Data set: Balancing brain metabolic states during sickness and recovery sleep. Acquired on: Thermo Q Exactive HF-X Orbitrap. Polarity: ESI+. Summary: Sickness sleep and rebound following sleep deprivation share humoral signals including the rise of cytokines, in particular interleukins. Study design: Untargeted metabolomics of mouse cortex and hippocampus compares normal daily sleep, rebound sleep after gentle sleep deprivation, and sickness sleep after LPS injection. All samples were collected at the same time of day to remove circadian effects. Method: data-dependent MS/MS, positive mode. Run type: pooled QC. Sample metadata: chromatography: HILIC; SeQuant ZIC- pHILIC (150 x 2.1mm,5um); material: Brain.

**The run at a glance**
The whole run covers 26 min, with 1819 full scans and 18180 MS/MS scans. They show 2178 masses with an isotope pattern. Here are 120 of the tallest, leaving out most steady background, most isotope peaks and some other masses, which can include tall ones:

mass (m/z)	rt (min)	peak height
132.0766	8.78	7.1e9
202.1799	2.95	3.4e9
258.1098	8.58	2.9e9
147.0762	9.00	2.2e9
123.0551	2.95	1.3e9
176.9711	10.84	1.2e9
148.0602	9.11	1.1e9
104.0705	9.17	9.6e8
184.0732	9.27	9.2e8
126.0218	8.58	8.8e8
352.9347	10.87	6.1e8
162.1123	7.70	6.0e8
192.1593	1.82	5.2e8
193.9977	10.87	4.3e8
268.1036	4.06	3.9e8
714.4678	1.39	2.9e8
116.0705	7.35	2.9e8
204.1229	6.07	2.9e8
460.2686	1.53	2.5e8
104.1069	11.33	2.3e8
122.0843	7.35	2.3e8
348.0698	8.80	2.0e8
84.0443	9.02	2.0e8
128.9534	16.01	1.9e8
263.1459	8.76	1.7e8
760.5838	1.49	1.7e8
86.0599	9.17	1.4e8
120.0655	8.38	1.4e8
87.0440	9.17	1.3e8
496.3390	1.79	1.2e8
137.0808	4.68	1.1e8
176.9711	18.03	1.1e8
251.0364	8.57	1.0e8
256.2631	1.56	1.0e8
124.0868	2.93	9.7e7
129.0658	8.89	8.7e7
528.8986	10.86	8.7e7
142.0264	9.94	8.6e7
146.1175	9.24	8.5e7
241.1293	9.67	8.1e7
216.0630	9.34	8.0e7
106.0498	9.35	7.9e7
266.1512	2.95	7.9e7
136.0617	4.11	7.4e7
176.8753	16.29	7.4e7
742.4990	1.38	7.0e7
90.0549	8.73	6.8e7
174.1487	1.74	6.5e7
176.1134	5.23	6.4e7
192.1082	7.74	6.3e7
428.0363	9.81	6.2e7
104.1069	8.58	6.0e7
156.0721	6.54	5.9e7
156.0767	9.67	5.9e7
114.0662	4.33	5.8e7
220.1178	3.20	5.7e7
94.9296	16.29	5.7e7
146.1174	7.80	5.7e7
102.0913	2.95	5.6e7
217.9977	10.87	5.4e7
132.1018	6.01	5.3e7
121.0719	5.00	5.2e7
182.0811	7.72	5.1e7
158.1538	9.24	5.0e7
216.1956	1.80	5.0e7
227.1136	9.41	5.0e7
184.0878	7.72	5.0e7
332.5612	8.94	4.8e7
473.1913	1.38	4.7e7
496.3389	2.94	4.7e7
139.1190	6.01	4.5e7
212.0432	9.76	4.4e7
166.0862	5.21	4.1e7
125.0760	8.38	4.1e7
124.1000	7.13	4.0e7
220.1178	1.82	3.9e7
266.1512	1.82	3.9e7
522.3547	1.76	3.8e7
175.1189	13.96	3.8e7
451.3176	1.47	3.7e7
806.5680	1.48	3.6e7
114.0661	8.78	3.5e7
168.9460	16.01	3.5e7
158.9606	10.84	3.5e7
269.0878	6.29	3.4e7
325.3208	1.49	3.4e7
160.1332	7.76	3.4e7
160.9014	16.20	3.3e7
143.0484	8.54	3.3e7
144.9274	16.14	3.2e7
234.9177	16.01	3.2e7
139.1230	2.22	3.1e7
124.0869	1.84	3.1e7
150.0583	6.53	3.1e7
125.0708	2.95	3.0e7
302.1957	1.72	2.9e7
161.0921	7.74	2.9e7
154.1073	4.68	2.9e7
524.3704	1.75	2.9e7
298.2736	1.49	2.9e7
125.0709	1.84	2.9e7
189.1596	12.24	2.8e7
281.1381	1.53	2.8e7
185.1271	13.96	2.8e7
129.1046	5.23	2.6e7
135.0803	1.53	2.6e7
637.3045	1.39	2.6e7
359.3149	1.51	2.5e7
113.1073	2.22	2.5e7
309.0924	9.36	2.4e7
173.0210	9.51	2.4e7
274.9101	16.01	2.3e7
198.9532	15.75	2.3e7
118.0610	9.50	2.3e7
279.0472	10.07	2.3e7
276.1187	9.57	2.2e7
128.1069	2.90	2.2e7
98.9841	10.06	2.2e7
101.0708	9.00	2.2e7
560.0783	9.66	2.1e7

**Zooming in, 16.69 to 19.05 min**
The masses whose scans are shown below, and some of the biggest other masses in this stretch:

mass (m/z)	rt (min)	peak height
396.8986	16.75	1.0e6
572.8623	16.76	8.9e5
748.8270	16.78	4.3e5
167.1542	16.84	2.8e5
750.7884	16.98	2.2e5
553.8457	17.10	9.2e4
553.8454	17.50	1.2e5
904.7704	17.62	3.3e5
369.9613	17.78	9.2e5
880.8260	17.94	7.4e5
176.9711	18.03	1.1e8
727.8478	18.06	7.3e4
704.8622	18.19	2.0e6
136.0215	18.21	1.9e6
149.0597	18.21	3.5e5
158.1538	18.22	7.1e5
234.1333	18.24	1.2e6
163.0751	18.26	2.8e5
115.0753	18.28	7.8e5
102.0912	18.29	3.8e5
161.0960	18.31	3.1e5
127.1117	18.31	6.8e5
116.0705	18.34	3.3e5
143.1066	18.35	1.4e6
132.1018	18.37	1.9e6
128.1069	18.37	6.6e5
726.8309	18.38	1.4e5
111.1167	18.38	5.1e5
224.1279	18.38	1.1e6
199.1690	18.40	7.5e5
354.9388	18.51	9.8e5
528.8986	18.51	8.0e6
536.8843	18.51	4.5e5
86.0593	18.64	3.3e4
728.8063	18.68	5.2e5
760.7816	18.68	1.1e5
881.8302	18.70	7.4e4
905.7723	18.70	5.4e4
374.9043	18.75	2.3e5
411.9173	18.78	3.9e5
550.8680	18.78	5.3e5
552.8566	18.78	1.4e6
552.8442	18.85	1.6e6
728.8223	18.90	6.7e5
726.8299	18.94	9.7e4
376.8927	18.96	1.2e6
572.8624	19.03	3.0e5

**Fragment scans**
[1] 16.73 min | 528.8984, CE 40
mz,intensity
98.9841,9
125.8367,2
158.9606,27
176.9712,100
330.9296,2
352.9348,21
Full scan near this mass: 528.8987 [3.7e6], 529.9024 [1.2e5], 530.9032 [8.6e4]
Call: Likely inorganic or metal-containing ion.

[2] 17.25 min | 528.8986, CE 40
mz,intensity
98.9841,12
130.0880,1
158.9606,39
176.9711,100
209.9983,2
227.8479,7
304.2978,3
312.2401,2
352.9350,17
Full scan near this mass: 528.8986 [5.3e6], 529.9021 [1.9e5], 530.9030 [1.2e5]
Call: Likely inorganic or metal-containing ion.

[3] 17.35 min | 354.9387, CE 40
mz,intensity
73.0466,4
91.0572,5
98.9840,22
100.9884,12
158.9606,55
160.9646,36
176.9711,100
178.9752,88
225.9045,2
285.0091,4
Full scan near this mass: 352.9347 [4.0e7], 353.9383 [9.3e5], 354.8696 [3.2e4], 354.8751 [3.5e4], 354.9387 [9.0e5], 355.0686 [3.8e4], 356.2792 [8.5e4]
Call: Likely inorganic or metal-containing ion.

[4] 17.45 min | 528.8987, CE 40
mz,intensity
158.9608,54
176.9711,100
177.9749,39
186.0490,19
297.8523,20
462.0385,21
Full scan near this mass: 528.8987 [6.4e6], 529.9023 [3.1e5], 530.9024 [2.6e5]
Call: Likely inorganic or metal-containing ion.

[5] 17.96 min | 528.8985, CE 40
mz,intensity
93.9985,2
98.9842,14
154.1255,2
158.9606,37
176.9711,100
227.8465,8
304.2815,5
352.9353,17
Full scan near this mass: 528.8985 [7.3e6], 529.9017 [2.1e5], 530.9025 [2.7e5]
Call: Likely inorganic or metal-containing ion.

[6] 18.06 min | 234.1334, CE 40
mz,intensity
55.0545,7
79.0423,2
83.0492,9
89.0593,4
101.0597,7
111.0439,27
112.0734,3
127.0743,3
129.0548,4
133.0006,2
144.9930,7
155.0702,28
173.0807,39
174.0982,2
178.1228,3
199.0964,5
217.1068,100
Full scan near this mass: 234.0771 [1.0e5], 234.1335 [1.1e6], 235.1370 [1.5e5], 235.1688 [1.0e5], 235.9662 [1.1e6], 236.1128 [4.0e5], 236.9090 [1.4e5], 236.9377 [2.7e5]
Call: Composition C10H20NO5+; not identified further.
Peaks: 55.0545 = C4H7+ | 83.0492 = C5H7O+ | 89.0593 = C4H9O2+ | 101.0597 = C5H9O2+ | 111.0439 = C6H7O2+ | 129.0548 = C6H9O3+ | 155.0702 = C8H11O3+ | 173.0807 = C8H13O4+ | 199.0964 = C10H15O4+ | 217.1068 = C10H17O5+

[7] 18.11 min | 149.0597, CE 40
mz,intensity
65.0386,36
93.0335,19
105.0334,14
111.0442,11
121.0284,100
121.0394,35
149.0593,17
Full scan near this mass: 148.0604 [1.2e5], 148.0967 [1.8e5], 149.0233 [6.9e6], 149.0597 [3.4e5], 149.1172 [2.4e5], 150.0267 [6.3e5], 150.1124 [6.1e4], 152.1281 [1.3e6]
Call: Composition C9H9O2+; not identified further.
Peaks: 65.0386 = C5H5+ | 93.0335 = C6H5O+ | 105.0334 = C7H5O+ | 111.0442 = C6H7O2+ | 121.0284 = C7H5O2+ | 149.0593 = precursor
Ranked candidates for C9H10O3 [M+H-H2O]+: Ethyl salicylate, CCOC(=O)c1ccccc1O (20%) | 2-Ethoxybenzoic acid, CCOc1ccccc1C(=O)O (3%) | other (77%)

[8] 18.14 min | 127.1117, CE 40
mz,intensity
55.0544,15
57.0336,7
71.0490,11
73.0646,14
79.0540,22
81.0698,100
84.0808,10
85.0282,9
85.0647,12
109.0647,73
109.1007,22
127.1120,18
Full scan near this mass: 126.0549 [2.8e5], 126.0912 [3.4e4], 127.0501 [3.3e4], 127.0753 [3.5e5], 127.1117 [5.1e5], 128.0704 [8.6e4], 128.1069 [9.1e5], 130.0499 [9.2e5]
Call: Ion C8H15O+, likely [M+H]+ of C8H14O; structure open.
Peaks: 55.0544 = C4H7+ | 57.0336 = C3H5O+ | 71.0490 = C4H7O+ | 73.0646 = C4H9O+ | 79.0540 = C6H7+ | 81.0698 = C6H9+ | 85.0647 = C5H9O+ | 109.1007 = C8H13+ | 127.1120 = precursor

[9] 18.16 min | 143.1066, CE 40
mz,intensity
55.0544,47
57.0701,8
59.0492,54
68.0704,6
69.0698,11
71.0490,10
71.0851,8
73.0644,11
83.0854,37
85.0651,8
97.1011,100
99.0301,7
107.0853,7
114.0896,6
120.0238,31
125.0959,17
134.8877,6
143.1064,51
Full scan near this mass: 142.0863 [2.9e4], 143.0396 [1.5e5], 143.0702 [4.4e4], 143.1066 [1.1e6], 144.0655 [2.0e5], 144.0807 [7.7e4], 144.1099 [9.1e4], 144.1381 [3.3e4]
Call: Ion C8H15O2+, likely [M+H]+ of C8H14O2; structure open.
Peaks: 55.0544 = C4H7+ | 57.0701 = C4H9+ | 59.0492 = C3H7O+ | 69.0698 = C5H9+ | 71.0490 = C4H7O+ | 71.0851 = C5H11+ | 73.0644 = C4H9O+ | 83.0854 = C6H11+ | 85.0651 = C5H9O+ | 97.1011 = C7H13+ | 107.0853 = C8H11+ | 125.0959 = C8H13O+ | 143.1064 = precursor

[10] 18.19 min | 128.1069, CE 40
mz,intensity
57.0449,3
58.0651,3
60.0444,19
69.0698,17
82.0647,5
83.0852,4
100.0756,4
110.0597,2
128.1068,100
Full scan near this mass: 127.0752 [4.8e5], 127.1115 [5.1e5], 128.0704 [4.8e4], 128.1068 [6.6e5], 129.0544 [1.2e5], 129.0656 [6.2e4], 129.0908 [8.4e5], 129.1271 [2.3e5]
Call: Composition C7H14NO+; not identified further.
Peaks: 58.0651 = C3H8N+ | 60.0444 = C2H6NO+ | 69.0698 = C5H9+ | 82.0647 = C5H8N+ | 83.0852 = C6H11+ | 100.0756 = C5H10NO+ | 128.1068 = precursor
Ranked candidates for C7H13NO [M+H]+: N-cyclopentylacetamide, CC(=O)NC1CCCC1 (8%) | 2,4,4-trimethyl-5,6-dihydro-1,3-oxazine, CC1=NC(C)(C)CCO1 (4%) | other (88%)

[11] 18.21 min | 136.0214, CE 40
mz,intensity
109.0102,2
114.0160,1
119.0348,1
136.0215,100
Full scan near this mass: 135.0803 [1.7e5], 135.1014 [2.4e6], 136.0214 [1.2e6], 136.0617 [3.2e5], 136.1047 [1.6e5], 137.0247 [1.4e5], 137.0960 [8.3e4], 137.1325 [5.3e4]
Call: Composition C7H6NS+; not identified further.
Peaks: 109.0102 = C6H5S+ | 136.0215 = precursor

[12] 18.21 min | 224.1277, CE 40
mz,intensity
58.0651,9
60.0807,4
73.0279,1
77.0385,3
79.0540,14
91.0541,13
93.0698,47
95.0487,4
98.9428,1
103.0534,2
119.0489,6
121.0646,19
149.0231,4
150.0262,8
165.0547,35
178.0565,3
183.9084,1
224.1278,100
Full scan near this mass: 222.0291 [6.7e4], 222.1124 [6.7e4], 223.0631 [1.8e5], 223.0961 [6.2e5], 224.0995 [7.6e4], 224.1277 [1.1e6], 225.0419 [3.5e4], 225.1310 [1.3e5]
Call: Composition C12H18NO3+; not identified further.
Peaks: 58.0651 = C3H8N+ | 60.0807 = C3H10N+ | 77.0385 = C6H5+ | 79.0540 = C6H7+ | 91.0541 = C7H7+ | 93.0698 = C7H9+ | 95.0487 = C6H7O+ | 103.0534 = C8H7+ | 119.0489 = C8H7O+ | 121.0646 = C8H9O+ | 165.0547 = C9H9O3+ | 224.1278 = precursor
Ranked candidates for C12H18NO3 [M]+: tyrosine betaine, C[N+](C)(C)C(Cc1ccc(O)cc1)C(=O)O (10%) | C[N+](C)(C)CC(OC(=O)O)c1ccccc1 (in silico) (5%) | other (85%)

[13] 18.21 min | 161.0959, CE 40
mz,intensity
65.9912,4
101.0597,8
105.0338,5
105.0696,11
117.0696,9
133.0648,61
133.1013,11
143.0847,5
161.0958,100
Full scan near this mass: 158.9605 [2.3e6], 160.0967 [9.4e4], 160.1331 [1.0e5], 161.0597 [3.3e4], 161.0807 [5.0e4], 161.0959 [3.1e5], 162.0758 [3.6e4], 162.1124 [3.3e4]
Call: Composition C11H13O+; not identified further. May be an in-source fragment.
Peaks: 105.0338 = C7H5O+ | 105.0696 = C8H9+ | 117.0696 = C9H9+ | 133.0648 = C9H9O+ | 133.1013 = C10H13+ | 143.0847 = C11H11+ | 161.0958 = precursor

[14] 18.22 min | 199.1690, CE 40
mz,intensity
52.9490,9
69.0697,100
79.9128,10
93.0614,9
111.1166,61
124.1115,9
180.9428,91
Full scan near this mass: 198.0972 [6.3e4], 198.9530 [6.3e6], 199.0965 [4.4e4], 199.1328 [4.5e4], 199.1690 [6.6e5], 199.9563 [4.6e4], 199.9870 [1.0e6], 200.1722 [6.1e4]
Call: Composition C12H23O2+; not identified further.
Peaks: 69.0697 = C5H9+ | 111.1166 = C8H15+

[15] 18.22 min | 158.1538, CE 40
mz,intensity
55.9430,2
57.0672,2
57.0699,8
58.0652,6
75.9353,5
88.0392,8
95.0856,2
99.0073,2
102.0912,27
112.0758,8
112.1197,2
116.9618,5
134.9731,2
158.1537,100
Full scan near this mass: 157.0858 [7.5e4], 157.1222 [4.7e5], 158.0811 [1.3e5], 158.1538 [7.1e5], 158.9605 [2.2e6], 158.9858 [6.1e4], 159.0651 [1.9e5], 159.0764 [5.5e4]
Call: Composition C9H20NO+; not identified further.
Peaks: 57.0699 = C4H9+ | 58.0652 = C3H8N+ | 95.0856 = C7H11+ | 102.0912 = C5H12NO+ | 158.1537 = precursor

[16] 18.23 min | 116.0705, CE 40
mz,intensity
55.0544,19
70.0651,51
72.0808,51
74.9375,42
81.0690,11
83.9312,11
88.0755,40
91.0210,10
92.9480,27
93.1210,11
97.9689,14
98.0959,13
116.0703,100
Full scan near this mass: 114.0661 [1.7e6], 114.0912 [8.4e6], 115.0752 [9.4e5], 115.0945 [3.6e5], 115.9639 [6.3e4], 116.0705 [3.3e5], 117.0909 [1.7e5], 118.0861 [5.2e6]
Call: Composition C5H10NO2+; not identified further.
Peaks: 55.0544 = C4H7+ | 70.0651 = C4H8N+ | 72.0808 = C4H10N+ | 88.0755 = C4H10NO+ | 116.0703 = precursor

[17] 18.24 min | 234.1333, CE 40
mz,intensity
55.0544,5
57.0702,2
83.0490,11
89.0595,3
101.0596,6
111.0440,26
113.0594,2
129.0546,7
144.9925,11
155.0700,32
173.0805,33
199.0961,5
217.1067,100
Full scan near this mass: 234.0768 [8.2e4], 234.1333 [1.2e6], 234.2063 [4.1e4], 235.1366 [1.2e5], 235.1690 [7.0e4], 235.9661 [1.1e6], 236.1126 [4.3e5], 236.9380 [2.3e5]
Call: Composition C10H20NO5+; not identified further.
Peaks: 55.0544 = C4H7+ | 83.0490 = C5H7O+ | 101.0596 = C5H9O2+ | 111.0440 = C6H7O2+ | 129.0546 = C6H9O3+ | 155.0700 = C8H11O3+ | 173.0805 = C8H13O4+ | 199.0961 = C10H15O4+ | 217.1067 = C10H17O5+

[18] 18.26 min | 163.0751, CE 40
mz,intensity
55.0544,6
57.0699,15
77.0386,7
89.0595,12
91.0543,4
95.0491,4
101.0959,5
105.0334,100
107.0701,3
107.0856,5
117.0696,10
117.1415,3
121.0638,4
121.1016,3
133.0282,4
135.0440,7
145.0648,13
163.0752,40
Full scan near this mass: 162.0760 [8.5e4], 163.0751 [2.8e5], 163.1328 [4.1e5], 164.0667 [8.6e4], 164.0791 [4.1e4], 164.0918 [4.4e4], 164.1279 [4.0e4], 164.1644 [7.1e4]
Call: Composition C10H11O2+; not identified further.
Peaks: 55.0544 = C4H7+ | 77.0386 = C6H5+ | 95.0491 = C6H7O+ | 105.0334 = C7H5O+ | 107.0856 = C8H11+ | 117.0696 = C9H9+ | 133.0282 = C8H5O2+ | 135.0440 = C8H7O2+ | 145.0648 = C10H9O+ | 163.0752 = precursor
Ranked candidates for C10H10O2 [M+H]+: Benzoylacetone, CC(=O)CC(=O)c1ccccc1 (18%) | other (82%)

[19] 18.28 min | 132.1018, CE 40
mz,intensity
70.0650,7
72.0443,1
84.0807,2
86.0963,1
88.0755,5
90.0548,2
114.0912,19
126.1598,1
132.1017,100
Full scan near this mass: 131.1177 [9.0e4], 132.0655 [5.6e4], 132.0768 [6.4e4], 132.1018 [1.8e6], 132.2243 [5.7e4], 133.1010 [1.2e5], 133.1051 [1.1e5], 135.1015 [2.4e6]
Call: C6H13NO2, [M+H]+: 4-(2-Hydroxyethyl)morpholine or an isomer (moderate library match). OCCN1CCOCC1.
Peaks: 70.0650 = C4H8N+ | 84.0807 = C5H10N+ | 86.0963 = C5H12N+ | 88.0755 = C4H10NO+ | 114.0912 = C6H12NO+ | 132.1017 = precursor

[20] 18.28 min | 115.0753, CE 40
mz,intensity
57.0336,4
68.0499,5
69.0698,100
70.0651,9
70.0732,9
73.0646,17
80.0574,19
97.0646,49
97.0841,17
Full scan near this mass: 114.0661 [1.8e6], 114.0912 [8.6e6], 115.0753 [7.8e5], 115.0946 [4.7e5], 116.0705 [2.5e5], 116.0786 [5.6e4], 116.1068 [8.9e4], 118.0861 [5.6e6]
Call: Ion C6H11O2+, likely [M+H]+ of C6H10O2; structure open. Class: Lactones.
Peaks: 57.0336 = C3H5O+ | 69.0698 = C5H9+ | 73.0646 = C4H9O+ | 97.0646 = C6H9O+
Ranked candidates for C6H10O2 [M+H]+: Caprolactone, O=C1CCCCCO1 (26%) | Hexane-2,5-dione, CC(=O)CCC(C)=O (4%) | Gamma-Caprolactone, CCC1CCC(=O)O1 (4%) | 3,4-hexanedione, CCC(=O)C(=O)CC (4%) | other (62%)

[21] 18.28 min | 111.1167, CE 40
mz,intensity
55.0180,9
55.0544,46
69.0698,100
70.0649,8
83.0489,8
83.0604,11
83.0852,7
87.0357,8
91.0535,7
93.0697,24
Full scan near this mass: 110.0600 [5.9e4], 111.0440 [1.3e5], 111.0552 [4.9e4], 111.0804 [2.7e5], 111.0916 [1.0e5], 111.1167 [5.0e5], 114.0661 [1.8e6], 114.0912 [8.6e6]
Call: Composition C8H15+; not identified further.
Peaks: 55.0544 = C4H7+ | 69.0698 = C5H9+ | 83.0852 = C6H11+

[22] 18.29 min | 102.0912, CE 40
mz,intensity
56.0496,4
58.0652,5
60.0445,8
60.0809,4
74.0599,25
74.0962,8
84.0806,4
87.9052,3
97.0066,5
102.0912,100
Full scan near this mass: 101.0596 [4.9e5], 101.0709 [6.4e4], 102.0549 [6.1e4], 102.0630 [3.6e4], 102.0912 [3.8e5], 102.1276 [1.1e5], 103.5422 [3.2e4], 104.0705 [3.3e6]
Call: Composition C5H12NO+; not identified further. Class: Carboxylic acids and derivatives.
Peaks: 56.0496 = C3H6N+ | 58.0652 = C3H8N+ | 60.0445 = C2H6NO+ | 60.0809 = C3H10N+ | 74.0599 = C3H8NO+ | 74.0962 = C4H12N+ | 84.0806 = C5H10N+ | 102.0912 = precursor

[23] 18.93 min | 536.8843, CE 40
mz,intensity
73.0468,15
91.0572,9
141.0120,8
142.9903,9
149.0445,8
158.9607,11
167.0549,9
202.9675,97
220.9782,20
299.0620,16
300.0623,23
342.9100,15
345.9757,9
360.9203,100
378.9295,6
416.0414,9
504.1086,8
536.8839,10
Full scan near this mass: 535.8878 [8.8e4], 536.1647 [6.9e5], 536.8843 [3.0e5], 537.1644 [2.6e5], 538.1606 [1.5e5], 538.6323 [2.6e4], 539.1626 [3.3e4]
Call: Fragments with one fitting formula: 149.0445 C5H9O5+.

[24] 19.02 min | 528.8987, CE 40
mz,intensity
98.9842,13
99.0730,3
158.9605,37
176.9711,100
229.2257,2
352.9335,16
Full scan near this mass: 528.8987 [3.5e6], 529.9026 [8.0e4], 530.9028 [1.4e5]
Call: Likely inorganic or metal-containing ion.

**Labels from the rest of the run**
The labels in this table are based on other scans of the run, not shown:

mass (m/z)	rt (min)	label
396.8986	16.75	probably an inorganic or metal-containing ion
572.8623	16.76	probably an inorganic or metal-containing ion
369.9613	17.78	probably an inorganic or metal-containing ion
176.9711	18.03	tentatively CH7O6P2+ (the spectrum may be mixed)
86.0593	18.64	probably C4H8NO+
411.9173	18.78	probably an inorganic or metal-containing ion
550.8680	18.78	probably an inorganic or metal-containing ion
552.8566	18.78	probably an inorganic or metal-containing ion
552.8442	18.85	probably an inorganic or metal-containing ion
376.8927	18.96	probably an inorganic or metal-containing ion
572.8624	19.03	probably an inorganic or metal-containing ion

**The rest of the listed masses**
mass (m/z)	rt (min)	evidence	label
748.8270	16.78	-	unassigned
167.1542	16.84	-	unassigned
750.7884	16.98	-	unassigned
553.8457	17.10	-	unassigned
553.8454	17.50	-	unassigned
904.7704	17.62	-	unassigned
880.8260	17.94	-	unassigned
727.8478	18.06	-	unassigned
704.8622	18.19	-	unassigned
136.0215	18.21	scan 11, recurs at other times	C7H6NS+ (perhaps background, or a peak's tail)
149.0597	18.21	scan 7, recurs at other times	C9H9O2+ (perhaps background, or a peak's tail)
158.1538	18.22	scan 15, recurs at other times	C9H20NO+ (perhaps background, or a peak's tail)
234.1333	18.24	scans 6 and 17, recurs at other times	C10H20NO5+ (perhaps background, or a peak's tail)
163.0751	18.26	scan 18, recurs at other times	C10H11O2+ (perhaps background, or a peak's tail)
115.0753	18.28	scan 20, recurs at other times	probably C6H10O2 [M+H]+ (perhaps background, or a peak's tail)
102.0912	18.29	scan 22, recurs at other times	C5H12NO+ (perhaps background, or a peak's tail)
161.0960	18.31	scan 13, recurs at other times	C11H13O+ (perhaps background, or a peak's tail)
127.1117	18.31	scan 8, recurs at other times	probably C8H14O [M+H]+ (perhaps background, or a peak's tail)
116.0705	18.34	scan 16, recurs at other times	C5H10NO2+ (perhaps background, or a peak's tail)
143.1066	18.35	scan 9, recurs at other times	probably C8H14O2 [M+H]+ (perhaps background, or a peak's tail)
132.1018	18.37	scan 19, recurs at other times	tentatively 4-(2-Hydroxyethyl)morpholine or an isomer, C6H13NO2 [M+H]+, usually a lab contaminant (perhaps background, or a peak's tail)
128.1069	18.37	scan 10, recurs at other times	C7H14NO+ (perhaps background, or a peak's tail)
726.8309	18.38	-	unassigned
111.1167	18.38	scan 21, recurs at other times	C8H15+ (perhaps background, or a peak's tail)
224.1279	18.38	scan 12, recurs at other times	C12H18NO3+ (perhaps background, or a peak's tail)
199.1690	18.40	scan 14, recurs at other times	C12H23O2+ (perhaps background, or a peak's tail)
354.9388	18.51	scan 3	probably an inorganic or metal-containing ion
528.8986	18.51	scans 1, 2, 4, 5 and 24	probably an inorganic or metal-containing ion
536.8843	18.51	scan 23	unassigned
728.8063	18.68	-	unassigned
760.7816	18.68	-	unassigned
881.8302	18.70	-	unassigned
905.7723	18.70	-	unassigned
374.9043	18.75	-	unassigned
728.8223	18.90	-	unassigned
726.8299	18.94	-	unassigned